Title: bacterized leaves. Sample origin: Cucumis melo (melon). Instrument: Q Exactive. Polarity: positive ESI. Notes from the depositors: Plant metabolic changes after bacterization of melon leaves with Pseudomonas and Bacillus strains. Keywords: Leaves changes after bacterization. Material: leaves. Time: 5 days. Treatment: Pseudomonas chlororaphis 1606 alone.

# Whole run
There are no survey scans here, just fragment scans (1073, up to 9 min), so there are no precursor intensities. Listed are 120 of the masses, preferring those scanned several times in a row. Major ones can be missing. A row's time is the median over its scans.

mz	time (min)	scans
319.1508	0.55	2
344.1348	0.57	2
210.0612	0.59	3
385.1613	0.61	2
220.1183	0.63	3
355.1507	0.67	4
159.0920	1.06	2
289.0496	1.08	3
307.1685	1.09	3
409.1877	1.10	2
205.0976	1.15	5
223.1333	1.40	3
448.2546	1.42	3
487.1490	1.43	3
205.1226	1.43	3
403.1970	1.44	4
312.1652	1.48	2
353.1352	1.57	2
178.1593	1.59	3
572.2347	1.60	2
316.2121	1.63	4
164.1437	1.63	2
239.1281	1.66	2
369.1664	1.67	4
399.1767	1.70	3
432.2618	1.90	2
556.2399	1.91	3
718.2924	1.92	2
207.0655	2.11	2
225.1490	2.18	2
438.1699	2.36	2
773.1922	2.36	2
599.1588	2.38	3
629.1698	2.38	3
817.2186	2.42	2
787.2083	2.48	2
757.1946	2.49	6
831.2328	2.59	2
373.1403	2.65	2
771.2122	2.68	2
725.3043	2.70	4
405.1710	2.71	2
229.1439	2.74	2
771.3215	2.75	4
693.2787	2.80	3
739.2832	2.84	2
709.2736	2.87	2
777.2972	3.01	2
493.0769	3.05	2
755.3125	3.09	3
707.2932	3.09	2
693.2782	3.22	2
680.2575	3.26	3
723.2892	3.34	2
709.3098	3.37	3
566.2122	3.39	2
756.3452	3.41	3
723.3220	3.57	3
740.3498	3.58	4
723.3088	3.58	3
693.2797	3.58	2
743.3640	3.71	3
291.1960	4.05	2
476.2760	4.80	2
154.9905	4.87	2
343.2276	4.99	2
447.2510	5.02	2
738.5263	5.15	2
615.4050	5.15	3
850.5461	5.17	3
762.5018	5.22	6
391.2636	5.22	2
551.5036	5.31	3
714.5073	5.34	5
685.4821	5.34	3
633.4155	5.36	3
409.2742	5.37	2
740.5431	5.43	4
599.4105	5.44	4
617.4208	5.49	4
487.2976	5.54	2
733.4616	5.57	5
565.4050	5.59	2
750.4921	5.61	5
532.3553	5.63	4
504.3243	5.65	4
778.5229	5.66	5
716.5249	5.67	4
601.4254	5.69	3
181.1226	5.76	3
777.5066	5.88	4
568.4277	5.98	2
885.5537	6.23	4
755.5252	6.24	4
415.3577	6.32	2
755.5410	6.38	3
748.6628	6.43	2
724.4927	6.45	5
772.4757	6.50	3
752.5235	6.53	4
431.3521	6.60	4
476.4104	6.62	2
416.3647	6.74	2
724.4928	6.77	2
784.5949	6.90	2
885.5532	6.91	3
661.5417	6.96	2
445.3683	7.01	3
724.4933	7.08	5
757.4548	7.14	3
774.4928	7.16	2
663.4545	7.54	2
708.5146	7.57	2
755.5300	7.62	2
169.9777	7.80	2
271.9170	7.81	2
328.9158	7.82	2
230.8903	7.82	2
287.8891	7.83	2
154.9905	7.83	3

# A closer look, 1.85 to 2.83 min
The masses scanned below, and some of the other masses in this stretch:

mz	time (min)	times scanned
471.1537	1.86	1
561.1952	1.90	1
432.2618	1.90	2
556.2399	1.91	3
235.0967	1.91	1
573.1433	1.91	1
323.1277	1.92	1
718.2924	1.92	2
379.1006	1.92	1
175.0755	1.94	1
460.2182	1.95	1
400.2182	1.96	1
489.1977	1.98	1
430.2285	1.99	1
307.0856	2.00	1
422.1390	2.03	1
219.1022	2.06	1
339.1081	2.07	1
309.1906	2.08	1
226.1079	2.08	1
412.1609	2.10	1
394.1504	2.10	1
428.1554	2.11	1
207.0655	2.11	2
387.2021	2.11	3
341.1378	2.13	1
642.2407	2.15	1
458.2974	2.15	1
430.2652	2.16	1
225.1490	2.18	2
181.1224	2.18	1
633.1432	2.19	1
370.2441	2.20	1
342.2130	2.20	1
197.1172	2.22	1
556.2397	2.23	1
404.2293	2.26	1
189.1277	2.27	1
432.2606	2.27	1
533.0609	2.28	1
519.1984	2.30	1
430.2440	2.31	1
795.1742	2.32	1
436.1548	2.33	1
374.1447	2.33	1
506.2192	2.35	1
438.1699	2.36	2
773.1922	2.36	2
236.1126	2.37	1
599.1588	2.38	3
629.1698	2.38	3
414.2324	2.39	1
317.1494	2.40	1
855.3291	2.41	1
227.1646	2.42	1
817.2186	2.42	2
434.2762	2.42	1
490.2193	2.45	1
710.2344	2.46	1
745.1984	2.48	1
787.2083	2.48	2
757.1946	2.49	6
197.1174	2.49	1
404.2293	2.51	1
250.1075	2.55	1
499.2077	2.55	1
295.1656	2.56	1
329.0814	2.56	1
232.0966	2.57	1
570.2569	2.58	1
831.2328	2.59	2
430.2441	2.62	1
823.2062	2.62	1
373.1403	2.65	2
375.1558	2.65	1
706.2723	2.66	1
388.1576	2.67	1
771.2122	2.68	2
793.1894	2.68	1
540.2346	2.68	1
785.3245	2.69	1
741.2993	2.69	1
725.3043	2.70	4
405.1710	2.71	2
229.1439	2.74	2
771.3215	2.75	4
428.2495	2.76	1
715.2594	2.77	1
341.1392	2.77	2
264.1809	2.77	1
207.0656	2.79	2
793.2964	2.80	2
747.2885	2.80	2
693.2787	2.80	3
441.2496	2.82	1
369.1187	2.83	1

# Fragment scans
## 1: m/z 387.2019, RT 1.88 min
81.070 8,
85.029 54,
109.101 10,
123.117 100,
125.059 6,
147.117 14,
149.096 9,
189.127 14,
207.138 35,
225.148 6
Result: Composition C19H31O8+; not identified further. Likely class: Prenol lipids.
Annotated peaks:
81.070: C6H9+
85.029: C4H5O2+
109.101: C8H13+
123.117: C9H15+
125.059: C7H9O2+
147.117: C11H15+
149.096: C10H13O+
189.127: C13H17O+ (loss of C6H14O7)
207.138: C13H19O2+ (loss of C6H12O6)
225.148: C13H21O3+ (loss of C6H10O5)

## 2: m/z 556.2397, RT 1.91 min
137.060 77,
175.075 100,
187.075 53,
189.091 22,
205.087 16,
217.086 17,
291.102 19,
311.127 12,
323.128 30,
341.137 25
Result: [M+NH4]+ of C26H34O12; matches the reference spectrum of COc1cc(C(O)C2COC(c3ccc(OC4OC(CO)C(O)C(O)C4O)c(OC)c3)C2CO)ccc1O. The spectrum does not separate it from olivil 4-O-glucopyranoside (COc1cc(CC2(O)COC(c3ccc(OC4OC(CO)C(O)C(O)C4O)c(OC)c3)C2CO)ccc1O). Class: Lignans, neolignans and related compounds > Lignan glycosides.
Annotated peaks:
137.060: C8H9O2+
175.075: C11H11O2+
187.075: C12H11O2+
189.091: C12H13O2+
205.087: C12H13O3+
217.086: C13H13O3+
291.102: C19H15O3+

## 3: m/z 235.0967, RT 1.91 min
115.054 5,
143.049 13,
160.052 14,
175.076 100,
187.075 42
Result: Composition C13H15O4+; not identified further.
Annotated peaks:
115.054: C9H7+ (loss of C4H8O4)
143.049: C10H7O+ (loss of C3H8O3)
160.052: C10H8O2+•
175.076: C11H11O2+ (loss of C2H4O2)
187.075: C12H11O2+ (loss of CH4O2)
Chance of each structure for C13H16O5 [M+H-H2O]+:
COc1cc(C2OCC3C(O)OCC23)ccc1O (in silico) (0.11)
something else (0.89)

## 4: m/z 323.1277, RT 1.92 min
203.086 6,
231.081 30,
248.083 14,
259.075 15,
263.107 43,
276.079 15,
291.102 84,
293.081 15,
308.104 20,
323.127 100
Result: Composition C20H19O4+; not identified further.
Annotated peaks:
203.086: C16H11+ (loss of C4H8O4)
231.081: C17H11O+ (loss of C3H8O3)
248.083: C17H12O2+•
259.075: C18H11O2+
263.107: C18H15O2+ (loss of C2H4O2)
276.079: C18H12O3+•
291.102: C19H15O3+ (loss of CH4O)
293.081: C18H13O4+ (loss of C2H6)
308.104: C19H16O4+•
323.127: precursor

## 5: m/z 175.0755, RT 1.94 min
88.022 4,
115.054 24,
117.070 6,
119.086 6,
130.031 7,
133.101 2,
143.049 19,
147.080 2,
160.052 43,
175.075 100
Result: Composition C11H11O2+; not identified further.
Annotated peaks:
115.054: C9H7+ (loss of C2H4O2)
117.070: C9H9+ (loss of C2H2O2)
119.086: C9H11+ (loss of C2O2)
143.049: C10H7O+ (loss of CH4O)
147.080: C10H11O+ (loss of CO)
160.052: C10H8O2+•
175.075: precursor

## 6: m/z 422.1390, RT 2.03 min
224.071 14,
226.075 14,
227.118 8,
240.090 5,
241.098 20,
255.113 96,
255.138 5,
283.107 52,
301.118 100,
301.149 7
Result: Composition C19H24N3O6S+; not identified further. Likely class: Carboxylic acids and derivatives.
Annotated peaks:
226.075: C7H16NO5S+ (loss of C12H8N2O)
227.118: C14H15N2O+ (loss of C5H9NO5S)
241.098: C14H13N2O2+ (loss of C5H11NO4S)
255.113: C15H15N2O2+ (loss of C4H9NO4S)
255.138: C17H19O2+ (loss of C2H5N3O4S)
283.107: C16H15N2O3+ (loss of C3H9NO3S)
301.118: C16H17N2O4+ (loss of C3H7NO2S)

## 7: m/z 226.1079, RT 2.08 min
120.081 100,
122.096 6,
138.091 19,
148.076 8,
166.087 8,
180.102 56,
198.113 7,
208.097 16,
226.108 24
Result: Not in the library, but it fragments like N-lactoyl-phenylalanine (CC(O)C(=O)NC(Cc1ccccc1)C(=O)O) offset by -12.0000 = -C. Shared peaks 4, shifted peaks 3. Ion C11H16NO4+, neutral C11H15NO4. The scaffold is a hypothesis.
Annotated peaks:
120.081: C8H10N+ (loss of C3H6O4)
166.087: C9H12NO2+ (loss of C2H4O2)
180.102: C10H14NO2+ (loss of CH2O2)
208.097: C11H14NO3+ (loss of H2O)
226.108: precursor

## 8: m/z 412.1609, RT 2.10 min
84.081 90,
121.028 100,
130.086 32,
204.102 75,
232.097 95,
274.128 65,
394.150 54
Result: Level 4: C19H26NO9+.
Annotated peaks:
84.081: C5H10N+
121.028: C7H5O2+
130.086: C6H12NO2+
204.102: C12H14NO2+
232.097: C13H14NO3+ (loss of C6H12O6)
274.128: C12H20NO6+ (loss of C7H6O3)
394.150: C19H24NO8+ (loss of H2O)

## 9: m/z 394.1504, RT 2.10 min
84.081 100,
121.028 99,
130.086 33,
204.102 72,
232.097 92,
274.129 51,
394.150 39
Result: Formula only (level 4): ion C19H24NO8+; adduct uncertain.
Annotated peaks:
121.028: C7H5O2+
204.102: C12H14NO2+ (loss of C7H10O6)
232.097: C13H14NO3+ (loss of C6H10O5)
274.129: C12H20NO6+ (loss of C7H4O2)
394.150: precursor

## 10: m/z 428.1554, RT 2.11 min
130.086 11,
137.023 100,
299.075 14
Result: Ion C19H26NO10+, likely [M+H]+ of C19H25NO10; structure open.
Annotated peaks:
130.086: C6H12NO2+
137.023: C7H5O3+

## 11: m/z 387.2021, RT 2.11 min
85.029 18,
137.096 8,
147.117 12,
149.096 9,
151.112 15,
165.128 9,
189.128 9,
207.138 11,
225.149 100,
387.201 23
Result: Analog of Megastigm-5-en-4-one 9-glucoside (CC1=C(CCC(C)OC2OC(CO)C(O)C(O)C2O)C(C)(C)CCC1=O); mass difference +13.9793, +O -H2. 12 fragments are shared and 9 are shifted. Ion C19H31O8+, neutral C19H30O8. Treat the relationship as a lead only.
Annotated peaks:
85.029: C4H5O2+
137.096: C9H13O+
147.117: C11H15+
149.096: C10H13O+
165.128: C11H17O+
189.128: C13H17O+ (loss of C6H14O7)
207.138: C13H19O2+ (loss of C6H12O6)
225.149: C13H21O3+ (loss of C6H10O5)
387.201: precursor

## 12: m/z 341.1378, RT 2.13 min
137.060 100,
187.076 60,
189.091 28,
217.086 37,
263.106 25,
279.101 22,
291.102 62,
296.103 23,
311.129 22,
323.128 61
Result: Composition C20H21O5+; not identified further.
Annotated peaks:
137.060: C8H9O2+
187.076: C12H11O2+ (loss of C8H10O3)
189.091: C12H13O2+ (loss of C8H8O3)
217.086: C13H13O3+ (loss of C7H8O2)
263.106: C18H15O2+ (loss of C2H6O3)
291.102: C19H15O3+
311.129: C19H19O4+ (loss of CH2O)
323.128: C20H19O4+ (loss of H2O)

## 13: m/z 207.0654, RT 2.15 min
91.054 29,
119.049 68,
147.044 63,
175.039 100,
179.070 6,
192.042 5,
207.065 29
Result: Composition C11H11O4+; not identified further. Likely class: Cinnamic acids and derivatives.
Annotated peaks:
91.054: C7H7+ (loss of C4H4O4)
119.049: C8H7O+ (loss of C3H4O3)
147.044: C9H7O2+ (loss of C2H4O2)
175.039: C10H7O3+ (loss of CH4O)
179.070: C10H11O3+ (loss of CO)
207.065: precursor

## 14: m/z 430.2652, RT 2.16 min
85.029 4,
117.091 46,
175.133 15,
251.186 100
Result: Ion C18H40NO10+, likely [M+NH4]+ of C18H36O10; structure open. Likely class: Organooxygen compounds.
Annotated peaks:
85.029: C4H5O2+
117.091: C6H13O2+
175.133: C9H19O3+
251.186: C12H27O5+ (loss of C6H13NO5)

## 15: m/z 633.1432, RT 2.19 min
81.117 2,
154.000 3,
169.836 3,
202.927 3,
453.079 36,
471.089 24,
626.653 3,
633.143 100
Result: Composition C27H30NaO16+; not identified further.
Annotated peaks:
453.079: C21H18NaO10+ (loss of C6H12O6)
633.143: precursor
Chance of each structure for C27H30O16 [M+Na]+:
O=c1c(O)c(-c2ccc(O)cc2)oc2c(C3OC(CO)C(O)C(O)C3O)c(OC3OC(CO)C(O)C(O)C3O)cc(O)c12 (0.14)
O=c1c(-c2ccc(OC3OC(CO)C(O)C(O)C3O)c(O)c2)coc2c(OC3OC(CO)C(O)C(O)C3O)c(O)ccc12 (0.07)
something else (0.79)

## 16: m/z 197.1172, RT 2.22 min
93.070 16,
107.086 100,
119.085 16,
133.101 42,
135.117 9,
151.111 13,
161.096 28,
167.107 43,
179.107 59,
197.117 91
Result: Composition C11H17O3+; not identified further.
Annotated peaks:
93.070: C7H9+ (loss of C4H8O3)
107.086: C8H11+ (loss of C3H6O3)
119.085: C9H11+ (loss of C2H6O3)
133.101: C10H13+ (loss of CH2O2 + H2O)
135.117: C10H15+ (loss of CH2O3)
161.096: C11H13O+ (loss of 2 H2O)
167.107: C10H15O2+ (loss of CH2O)
179.107: C11H15O2+ (loss of H2O)
197.117: precursor

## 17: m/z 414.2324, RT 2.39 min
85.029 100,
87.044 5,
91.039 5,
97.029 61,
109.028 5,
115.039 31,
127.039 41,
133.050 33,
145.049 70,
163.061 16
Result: Ion C17H36NO10+, likely [M+NH4]+ of C17H32O10; structure open. Likely class: Fatty Acyls.
Annotated peaks:
85.029: C4H5O2+
87.044: C4H7O2+
91.039: C3H7O3+
97.029: C5H5O2+
109.028: C6H5O2+
115.039: C5H7O3+
127.039: C6H7O3+
133.050: C5H9O4+
145.049: C6H9O4+
163.061: C6H11O5+
Chance of each structure for C17H32O10 [M+NH4]+:
hexyl 6-O-pentopyranosylhexopyranoside, CCCCCCOC1OC(COC2OCC(O)C(O)C2O)C(O)C(O)C1O (0.42)
1-Hexanol arabinosylglucoside, CCCCCCOC1OC(COC2OC(CO)C(O)C2O)C(O)C(O)C1O (0.09)
something else (0.49)

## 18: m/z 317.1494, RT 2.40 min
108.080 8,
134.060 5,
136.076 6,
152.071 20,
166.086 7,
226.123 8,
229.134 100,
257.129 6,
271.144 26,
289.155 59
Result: Ion C17H21N2O4+, likely [M+H]+ of C17H20N2O4; structure open.
Annotated peaks:
108.080: C7H10N+
134.060: C8H8NO+ (loss of C9H13NO3)
136.076: C8H10NO+ (loss of C9H11NO3)
152.071: C8H10NO2+ (loss of C9H11NO2)
166.086: C9H12NO2+ (loss of C8H9NO2)
226.123: C15H16NO+ (loss of C2H5NO3)
229.134: C14H17N2O+ (loss of C3H4O3)
257.129: C15H17N2O2+ (loss of C2H4O2)
271.144: C16H19N2O2+ (loss of CH2O2)
289.155: C16H21N2O3+ (loss of CO)

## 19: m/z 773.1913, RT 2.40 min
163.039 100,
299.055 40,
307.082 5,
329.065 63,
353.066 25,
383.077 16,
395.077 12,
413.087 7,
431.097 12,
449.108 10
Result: Ion C36H37O19+, likely [M+H]+ of C36H36O19; structure open. Likely class: Flavonoids.
Annotated peaks:
163.039: C9H7O3+
299.055: C16H11O6+
307.082: C15H15O7+
329.065: C17H13O7+
353.066: C19H13O7+
383.077: C20H15O8+
395.077: C21H15O8+
413.087: C21H17O9+
431.097: C21H19O10+
449.108: C21H21O11+
Chance of each structure for C36H36O19 [M+H]+:
O=C(C=Cc1ccc(O)c(O)c1)OCC1OC(OC2C(c3c(O)cc4oc(-c5ccc(O)c(O)c5)cc(=O)c4c3O)OC(CO)C(O)C2O)C(O)C(O)C1O (in silico) (0.14)
O=C(C=Cc1ccc(O)c(O)c1)OCC1OC(Oc2cc3oc(-c4ccc(O)c(O)c4)cc(=O)c3c(O)c2C2OC(CO)C(O)C(O)C2O)C(O)C(O)C1O (in silico) (0.06)
something else (0.80)

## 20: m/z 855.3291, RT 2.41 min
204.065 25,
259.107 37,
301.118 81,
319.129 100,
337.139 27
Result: Ion C41H51N4O16+, likely [M+H]+ of C41H50N4O16; structure open.
Annotated peaks:
204.065: C11H10NO3+
259.107: C14H15N2O3+
301.118: C16H17N2O4+
319.129: C16H19N2O5+
337.139: C16H21N2O6+

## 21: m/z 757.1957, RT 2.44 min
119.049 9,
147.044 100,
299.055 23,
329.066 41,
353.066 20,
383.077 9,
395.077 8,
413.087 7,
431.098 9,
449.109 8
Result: Isoorientin 2''-[p-coumaroyl-(->6)-glucoside], O=C(C=Cc1ccc(O)cc1)OCC1OC(OC2C(c3c(O)cc4oc(-c5ccc(O)c(O)c5)cc(=O)c4c3O)OC(CO)C(O)C2O)C(O)C(O)C1O or a close isomer (C36H36O18, [M+H]+). Likely class: Flavonoids.
Annotated peaks:
119.049: C8H7O+
147.044: C9H7O2+
299.055: C16H11O6+
329.066: C17H13O7+
353.066: C19H13O7+
383.077: C20H15O8+
395.077: C21H15O8+
413.087: C21H17O9+
431.098: C21H19O10+
449.109: C21H21O11+
Chance of each structure for C36H36O18 [M+H]+:
Isoorientin 2''-[p-coumaroyl-(->6)-glucoside], O=C(C=Cc1ccc(O)cc1)OCC1OC(OC2C(c3c(O)cc4oc(-c5ccc(O)c(O)c5)cc(=O)c4c3O)OC(CO)C(O)C2O)C(O)C(O)C1O (0.10)
O=C(C=Cc1ccc(O)cc1)OCC1OC(Oc2cc3oc(-c4ccc(O)c(O)c4)cc(=O)c3c(O)c2C2OC(CO)C(O)C(O)C2O)C(O)C(O)C1O (in silico) (0.07)
something else (0.83)

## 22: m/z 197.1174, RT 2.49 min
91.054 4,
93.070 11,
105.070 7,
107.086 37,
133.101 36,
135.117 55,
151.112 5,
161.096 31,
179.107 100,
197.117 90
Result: Neutral formula C11H16O3 ([M+H]+); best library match Loliolide, SMILES CC1(C)CC(O)CC2(C)OC(=O)C=C12. A positional isomer or stereoisomer could give the same spectrum.
Annotated peaks:
91.054: C7H7+ (loss of C4H10O3)
93.070: C7H9+ (loss of C4H8O3)
105.070: C8H9+ (loss of C3H8O3)
107.086: C8H11+ (loss of C3H6O3)
133.101: C10H13+ (loss of CH2O2 + H2O)
135.117: C10H15+ (loss of CH2O3)
151.112: C10H15O+ (loss of CH2O2)
161.096: C11H13O+ (loss of 2 H2O)
179.107: C11H15O2+ (loss of H2O)
197.117: precursor

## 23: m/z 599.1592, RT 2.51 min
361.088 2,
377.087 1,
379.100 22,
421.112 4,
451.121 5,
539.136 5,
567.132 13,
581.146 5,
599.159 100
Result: Ion C24H32NaO16+, likely [M+Na]+ of C24H32O16; structure open.
Annotated peaks:
377.087: C18H17O9+
379.100: C16H20NaO9+
421.112: C20H21O10+
451.121: C19H24NaO11+ (loss of C5H8O5)
539.136: C22H28NaO14+ (loss of C2H4O2)
567.132: C23H28NaO15+ (loss of CH4O)
581.146: C24H30NaO15+ (loss of H2O)
599.159: precursor

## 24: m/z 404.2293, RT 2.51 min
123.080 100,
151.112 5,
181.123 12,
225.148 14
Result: Ion C19H34NO8+, likely [M+NH4]+ of C19H30O8; structure open.
Annotated peaks:
123.080: C8H11O+
151.112: C10H15O+
181.123: C11H17O2+
225.148: C13H21O3+ (loss of C6H13NO5)
Chance of each structure for C19H30O8 [M+NH4]+:
CC1=CC(=O)CC(C)(C)C1C1OC1C(C)OC1OC(CO)C(O)C(O)C1O (in silico) (0.07)
CC(=O)CCC1=C(C)C(=O)C(OC2OC(CO)C(O)C(O)C2O)CC1(C)C (0.06)
something else (0.87)

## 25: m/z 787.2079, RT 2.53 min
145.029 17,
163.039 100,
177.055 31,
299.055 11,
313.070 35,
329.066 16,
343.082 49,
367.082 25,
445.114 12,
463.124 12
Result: Ion C37H39O19+, likely [M+H]+ of C37H38O19; structure open. Likely class: Flavonoids.
Annotated peaks:
145.029: C9H5O2+
163.039: C9H7O3+
177.055: C10H9O3+
299.055: C16H11O6+
313.070: C17H13O6+
329.066: C17H13O7+
343.082: C18H15O7+
367.082: C20H15O7+
445.114: C22H21O10+
463.124: C22H23O11+
Chance of each structure for C37H38O19 [M+H]+:
COc1cc(-c2cc(=O)c3c(O)c(C4OC(CO)C(O)C(O)C4OC4OC(COC(=O)C=Cc5ccc(O)c(O)c5)C(O)C(O)C4O)c(O)cc3o2)ccc1O (in silico) (0.09)
COc1cc2oc(-c3ccc(O)c(O)c3)cc(=O)c2c(O)c1C1OC(CO)C(O)C(O)C1OC1OC(COC(=O)C=Cc2ccc(O)c(O)c2)C(O)C(O)C1O (in silico) (0.06)
something else (0.85)

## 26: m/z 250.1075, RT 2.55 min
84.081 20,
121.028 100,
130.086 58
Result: Ion C13H16NO4+, likely [M+H]+ of C13H15NO4; structure open.
Annotated peaks:
84.081: C5H10N+ (loss of C8H6O4)
121.028: C7H5O2+ (loss of C6H11NO2)
130.086: C6H12NO2+ (loss of C7H4O2)
Chance of each structure for C13H15NO4 [M+H]+:
1-(4-hydroxybenzoyl)piperidine-2-carboxylic acid, O=C(O)C1CCCCN1C(=O)c1ccc(O)cc1 (0.12)
1-(4-hydroxybenzoyl)-2-methylpyrrolidine-2-carboxylic acid, CC1(C(=O)O)CCCN1C(=O)c1ccc(O)cc1 (0.05)
something else (0.83)

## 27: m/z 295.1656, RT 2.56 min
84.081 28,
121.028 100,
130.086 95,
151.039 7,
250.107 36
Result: Ion C15H23N2O4+; neutral C15H22N2O4, RDBE 6; structure open.
Annotated peaks:
84.081: C5H10N+
121.028: C7H5O2+ (loss of C8H18N2O2)
130.086: C6H12NO2+ (loss of C9H11NO2)
151.039: C8H7O3+ (loss of C7H16N2O)
250.107: C13H16NO4+ (loss of C2H7N)

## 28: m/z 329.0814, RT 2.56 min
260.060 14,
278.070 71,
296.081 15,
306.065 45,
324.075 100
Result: Likely metal adduct ion.

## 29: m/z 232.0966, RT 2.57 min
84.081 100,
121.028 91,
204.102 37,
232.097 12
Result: Composition C13H14NO3+; not identified further.
Annotated peaks:
84.081: C5H10N+ (loss of C8H4O3)
121.028: C7H5O2+ (loss of C6H9NO)
204.102: C12H14NO2+ (loss of CO)
232.097: precursor
Chance of each structure for C13H15NO4 [M+H-H2O]+:
1-[(2-hydroxybenzoyl)amino]cyclopentane-1-carboxylic acid, O=C(NC1(C(=O)O)CCCC1)c1ccccc1O (0.26)
something else (0.74)

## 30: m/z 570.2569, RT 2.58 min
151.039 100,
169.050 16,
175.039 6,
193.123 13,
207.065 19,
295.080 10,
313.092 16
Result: Ion C27H40NO12+, likely [M+NH4]+ of C27H36O12; structure open. Likely class: Tannins.
Annotated peaks:
151.039: C8H7O3+
169.050: C8H9O4+
175.039: C10H7O3+
193.123: C12H17O2+
207.065: C11H11O4+
313.092: C14H17O8+
Chance of each structure for C27H36O12 [M+NH4]+:
COc1cc(C(=O)OCC2OC(OC(C)C=CC3(O)C4(C)COC3(C)CC(=O)C4)C(O)C(O)C2O)ccc1O (in silico) (0.20)
something else (0.80)

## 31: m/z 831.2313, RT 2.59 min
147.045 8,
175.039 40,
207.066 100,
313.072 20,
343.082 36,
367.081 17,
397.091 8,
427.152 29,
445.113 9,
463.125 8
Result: Ion C39H43O20+, likely [M+H]+ of C39H42O20; structure open. Likely class: Flavonoids.
Annotated peaks:
147.045: C9H7O2+
175.039: C10H7O3+
207.066: C11H11O4+
313.072: C17H13O6+
343.082: C18H15O7+
367.081: C20H15O7+
445.113: C22H21O10+
463.125: C22H23O11+
Chance of each structure for C39H42O20 [M+H]+:
7-O-(6-sinapoylglucosyl)isoscoparin, COc1cc(-c2cc(=O)c3c(O)c(C4OC(CO)C(O)C(O)C4O)c(OC4OC(COC(=O)C=Cc5cc(OC)c(O)c(OC)c5)C(O)C(O)C4O)cc3o2)ccc1O (0.22)
COc1cc(-c2cc(=O)c3c(O)c(C4OC(CO)C(O)C(O)C4OC4OC(COC(=O)C=Cc5cc(OC)c(O)c(OC)c5)C(O)C(O)C4O)c(O)cc3o2)ccc1O (in silico) (0.12)
something else (0.66)

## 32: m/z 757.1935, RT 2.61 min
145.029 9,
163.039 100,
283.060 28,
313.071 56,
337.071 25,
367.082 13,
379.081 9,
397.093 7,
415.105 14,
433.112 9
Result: Level 4: C23H40N4O22S | [M+H]+.
Annotated peaks:
145.029: C9H5O2+
163.039: C9H7O3+

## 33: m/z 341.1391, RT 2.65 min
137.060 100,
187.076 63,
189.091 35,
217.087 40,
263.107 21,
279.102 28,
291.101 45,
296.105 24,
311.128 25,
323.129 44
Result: Composition C20H21O5+; not identified further.
Annotated peaks:
137.060: C8H9O2+
187.076: C12H11O2+ (loss of C8H10O3)
189.091: C12H13O2+ (loss of C8H8O3)
217.087: C13H13O3+ (loss of C7H8O2)
263.107: C18H15O2+ (loss of C2H6O3)
279.102: C18H15O3+ (loss of C2H6O2)
291.101: C19H15O3+
296.105: C18H16O4+•
311.128: C19H19O4+ (loss of CH2O)
323.129: C20H19O4+ (loss of H2O)

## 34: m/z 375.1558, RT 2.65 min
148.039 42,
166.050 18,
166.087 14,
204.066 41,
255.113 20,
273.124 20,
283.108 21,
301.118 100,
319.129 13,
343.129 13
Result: Ion C19H23N2O6+, likely [M+H]+ of C19H22N2O6; structure open.
Annotated peaks:
148.039: C8H6NO2+
166.050: C8H8NO3+
166.087: C9H12NO2+
204.066: C11H10NO3+ (loss of C8H13NO3)
255.113: C15H15N2O2+ (loss of C4H8O4)
273.124: C15H17N2O3+ (loss of C4H6O3)
283.108: C16H15N2O3+ (loss of C3H8O3)
301.118: C16H17N2O4+ (loss of C3H6O2)
319.129: C16H19N2O5+ (loss of C3H4O)
343.129: C18H19N2O5+ (loss of CH4O)

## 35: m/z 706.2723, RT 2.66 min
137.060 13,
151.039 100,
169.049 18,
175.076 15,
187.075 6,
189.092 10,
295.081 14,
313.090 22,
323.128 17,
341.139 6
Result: Ion C34H44NO15+, likely [M+NH4]+ of C34H40O15; structure open. Likely class: Lignan glycosides.
Annotated peaks:
137.060: C8H9O2+
151.039: C8H7O3+
169.049: C8H9O4+
175.076: C11H11O2+
187.075: C12H11O2+
189.092: C12H13O2+
295.081: C14H15O7+
323.128: C20H19O4+
341.139: C20H21O5+
Chance of each structure for C34H40O15 [M+NH4]+:
COc1cc(C(=O)OCC2OC(Oc3ccc(C4OCC(C(O)c5ccc(O)c(OC)c5)C4CO)cc3OC)C(O)C(O)C2O)ccc1O (in silico) (0.09)
COc1cc(C(=O)OCC2OC(Oc3ccc(C(O)C4COC(c5ccc(O)c(OC)c5)C4CO)cc3OC)C(O)C(O)C2O)ccc1O (in silico) (0.07)
something else (0.84)

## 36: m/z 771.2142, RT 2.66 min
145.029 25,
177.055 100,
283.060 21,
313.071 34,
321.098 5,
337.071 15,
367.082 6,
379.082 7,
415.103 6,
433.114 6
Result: Composition C37H39O18+; not identified further. Likely class: Flavonoids.
Annotated peaks:
145.029: C9H5O2+
177.055: C10H9O3+
283.060: C16H11O5+
313.071: C17H13O6+
321.098: C16H17O7+
337.071: C19H13O6+
367.082: C20H15O7+
379.082: C21H15O7+
415.103: C21H19O9+
433.114: C21H21O10+

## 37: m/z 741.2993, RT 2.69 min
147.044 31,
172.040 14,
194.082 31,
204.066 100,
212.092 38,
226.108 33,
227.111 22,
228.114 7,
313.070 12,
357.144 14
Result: Tentative formulas, best first: C36H45N4O13+, score 0.10.

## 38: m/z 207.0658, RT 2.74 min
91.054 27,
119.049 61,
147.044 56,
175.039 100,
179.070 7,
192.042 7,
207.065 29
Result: Composition C11H11O4+; not identified further. Likely class: Cinnamic acids and derivatives.
Annotated peaks:
91.054: C7H7+ (loss of C4H4O4)
119.049: C8H7O+ (loss of C3H4O3)
147.044: C9H7O2+ (loss of C2H4O2)
175.039: C10H7O3+ (loss of CH4O)
179.070: C10H11O3+ (loss of CO)
207.065: precursor

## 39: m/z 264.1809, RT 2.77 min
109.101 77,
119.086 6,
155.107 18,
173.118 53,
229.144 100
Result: Tentatively the lipid MG 9:1;O (C12H22O5, [M+NH4]+).
Annotated peaks:
109.101: C8H13+
119.086: C9H11+
155.107: C9H15O2+
173.118: C9H17O3+ (loss of C3H9NO2)
229.144: C12H21O4+ (loss of H2O + NH3)

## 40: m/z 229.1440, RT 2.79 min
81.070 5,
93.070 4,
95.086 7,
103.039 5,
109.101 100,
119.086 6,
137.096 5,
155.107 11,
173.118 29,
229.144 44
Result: Elutes with scan 39, and together they fit one molecule, C12H22O5, as [M+NH4]+ there and [M+H-H2O]+ here. So this ion is probably C12H21O4+.
Annotated peaks:
81.070: C6H9+ (loss of C6H12O4)
93.070: C7H9+ (loss of C5H12O4)
95.086: C7H11+ (loss of C5H10O4)
103.039: C4H7O3+ (loss of C8H14O)
109.101: C8H13+ (loss of C4H8O4)
119.086: C9H11+
137.096: C9H13O+ (loss of C3H8O3)
155.107: C9H15O2+ (loss of C3H6O2)
173.118: C9H17O3+ (loss of C3H4O)
229.144: precursor

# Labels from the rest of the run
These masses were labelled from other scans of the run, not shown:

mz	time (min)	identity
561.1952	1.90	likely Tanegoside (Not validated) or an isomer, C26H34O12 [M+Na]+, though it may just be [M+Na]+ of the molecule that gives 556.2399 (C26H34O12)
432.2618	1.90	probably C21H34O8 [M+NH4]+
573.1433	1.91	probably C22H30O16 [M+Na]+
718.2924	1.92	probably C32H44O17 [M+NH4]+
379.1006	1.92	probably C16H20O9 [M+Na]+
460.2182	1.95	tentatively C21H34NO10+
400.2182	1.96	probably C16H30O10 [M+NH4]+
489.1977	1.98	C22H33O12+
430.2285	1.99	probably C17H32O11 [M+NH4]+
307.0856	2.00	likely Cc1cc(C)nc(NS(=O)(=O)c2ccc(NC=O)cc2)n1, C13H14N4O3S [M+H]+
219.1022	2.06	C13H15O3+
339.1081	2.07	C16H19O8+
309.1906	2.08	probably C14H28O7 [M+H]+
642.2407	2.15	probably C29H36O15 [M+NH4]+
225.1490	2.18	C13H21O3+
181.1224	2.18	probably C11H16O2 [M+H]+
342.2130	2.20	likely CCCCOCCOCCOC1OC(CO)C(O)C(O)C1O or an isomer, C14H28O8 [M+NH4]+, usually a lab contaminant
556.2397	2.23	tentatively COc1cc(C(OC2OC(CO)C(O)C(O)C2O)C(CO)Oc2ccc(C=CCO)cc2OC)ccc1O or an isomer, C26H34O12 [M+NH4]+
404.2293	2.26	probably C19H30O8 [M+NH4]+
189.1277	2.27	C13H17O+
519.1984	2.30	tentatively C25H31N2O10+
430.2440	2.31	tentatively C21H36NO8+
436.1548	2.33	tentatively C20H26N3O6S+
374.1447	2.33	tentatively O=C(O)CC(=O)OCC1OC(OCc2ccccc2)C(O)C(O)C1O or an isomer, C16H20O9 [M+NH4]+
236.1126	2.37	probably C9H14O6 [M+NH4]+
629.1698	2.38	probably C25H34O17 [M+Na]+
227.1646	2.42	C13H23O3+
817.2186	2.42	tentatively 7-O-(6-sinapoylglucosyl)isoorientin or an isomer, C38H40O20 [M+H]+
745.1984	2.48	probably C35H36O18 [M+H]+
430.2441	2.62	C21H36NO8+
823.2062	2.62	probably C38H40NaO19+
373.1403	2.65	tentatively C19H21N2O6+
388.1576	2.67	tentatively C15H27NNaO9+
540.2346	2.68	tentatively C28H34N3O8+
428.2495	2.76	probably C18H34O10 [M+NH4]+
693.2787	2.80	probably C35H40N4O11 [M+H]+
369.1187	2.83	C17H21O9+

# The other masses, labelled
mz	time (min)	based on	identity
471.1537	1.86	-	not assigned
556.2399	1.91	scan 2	putatively COc1cc(C(O)C2COC(c3ccc(OC4OC(CO)C(O)C(O)C4O)c(OC)c3)C2CO)ccc1O or an isomer, C26H34O12 [M+NH4]+
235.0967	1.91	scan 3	C13H15O4+
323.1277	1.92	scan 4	C20H19O4+
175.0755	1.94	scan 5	C11H11O2+
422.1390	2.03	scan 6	C19H24N3O6S+
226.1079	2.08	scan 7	C11H16NO4+
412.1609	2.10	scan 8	C19H26NO9+
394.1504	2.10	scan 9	C19H24NO8+
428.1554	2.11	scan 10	probably C19H25NO10 [M+H]+
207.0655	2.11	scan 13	C11H11O4+
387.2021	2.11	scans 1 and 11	C19H31O8+
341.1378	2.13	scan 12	C20H21O5+
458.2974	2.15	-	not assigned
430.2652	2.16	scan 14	probably C18H36O10 [M+NH4]+
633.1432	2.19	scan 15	C27H30NaO16+
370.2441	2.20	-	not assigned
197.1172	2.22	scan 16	C11H17O3+
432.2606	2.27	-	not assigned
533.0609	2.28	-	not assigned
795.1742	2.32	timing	probably [M+Na]+ of the molecule that gives 773.1922 (C36H36O19)
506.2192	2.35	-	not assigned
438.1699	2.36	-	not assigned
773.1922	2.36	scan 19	probably C36H36O19 [M+H]+
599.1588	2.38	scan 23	probably C24H32O16 [M+Na]+
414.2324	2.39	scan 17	probably C17H32O10 [M+NH4]+
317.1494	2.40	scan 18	probably C17H20N2O4 [M+H]+
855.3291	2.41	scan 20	probably C41H50N4O16 [M+H]+
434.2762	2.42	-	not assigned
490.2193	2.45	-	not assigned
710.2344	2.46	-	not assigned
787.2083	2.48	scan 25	probably C37H38O19 [M+H]+
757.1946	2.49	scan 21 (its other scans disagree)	Isoorientin 2''-[p-coumaroyl-(->6)-glucoside] or an isomer, C36H36O18 [M+H]+
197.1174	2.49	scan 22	putatively Loliolide, C11H16O3 [M+H]+
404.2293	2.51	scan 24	probably C19H30O8 [M+NH4]+
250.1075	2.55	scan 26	probably C13H15NO4 [M+H]+
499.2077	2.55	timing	probably [2M+H]+ of the molecule that gives 250.1075 (C13H15NO4)
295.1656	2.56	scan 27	C15H23N2O4+
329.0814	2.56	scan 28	probably a metal adduct ion
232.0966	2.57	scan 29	C13H14NO3+
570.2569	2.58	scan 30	probably C27H36O12 [M+NH4]+
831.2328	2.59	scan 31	probably C39H42O20 [M+H]+
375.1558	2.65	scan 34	probably C19H22N2O6 [M+H]+
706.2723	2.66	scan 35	probably C34H40O15 [M+NH4]+
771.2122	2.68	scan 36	C37H39O18+
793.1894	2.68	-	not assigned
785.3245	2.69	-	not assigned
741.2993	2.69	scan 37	not assigned
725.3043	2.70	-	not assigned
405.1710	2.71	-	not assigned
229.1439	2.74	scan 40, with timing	probably [M+H-H2O]+ of the molecule that gives 264.1809 (tentatively MG 9:1;O)
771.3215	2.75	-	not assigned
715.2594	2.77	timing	probably [M+Na]+ of the molecule that gives 693.2787 (C35H40N4O11)
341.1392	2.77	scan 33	C20H21O5+
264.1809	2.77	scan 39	tentatively MG 9:1;O, C12H22O5 [M+NH4]+
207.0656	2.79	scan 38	C11H11O4+
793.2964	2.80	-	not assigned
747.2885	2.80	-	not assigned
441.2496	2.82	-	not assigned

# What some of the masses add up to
- At 2.36 min, 2 masses probably come from one molecule, C36H36O19: 773.1922 [M+H]+ and 795.1742 [M+Na]+.
- At 2.55 min, 2 masses probably come from one molecule, C13H15NO4: 250.1075 [M+H]+ and 499.2077 [2M+H]+.
- At 2.77 min, 2 masses probably come from one molecule, tentatively MG 9:1;O (C12H22O5): 264.1809 [M+NH4]+ and 229.1439 [M+H-H2O]+.
- At 2.80 min, 2 masses probably come from one molecule, C35H40N4O11: 693.2787 [M+H]+ and 715.2594 [M+Na]+.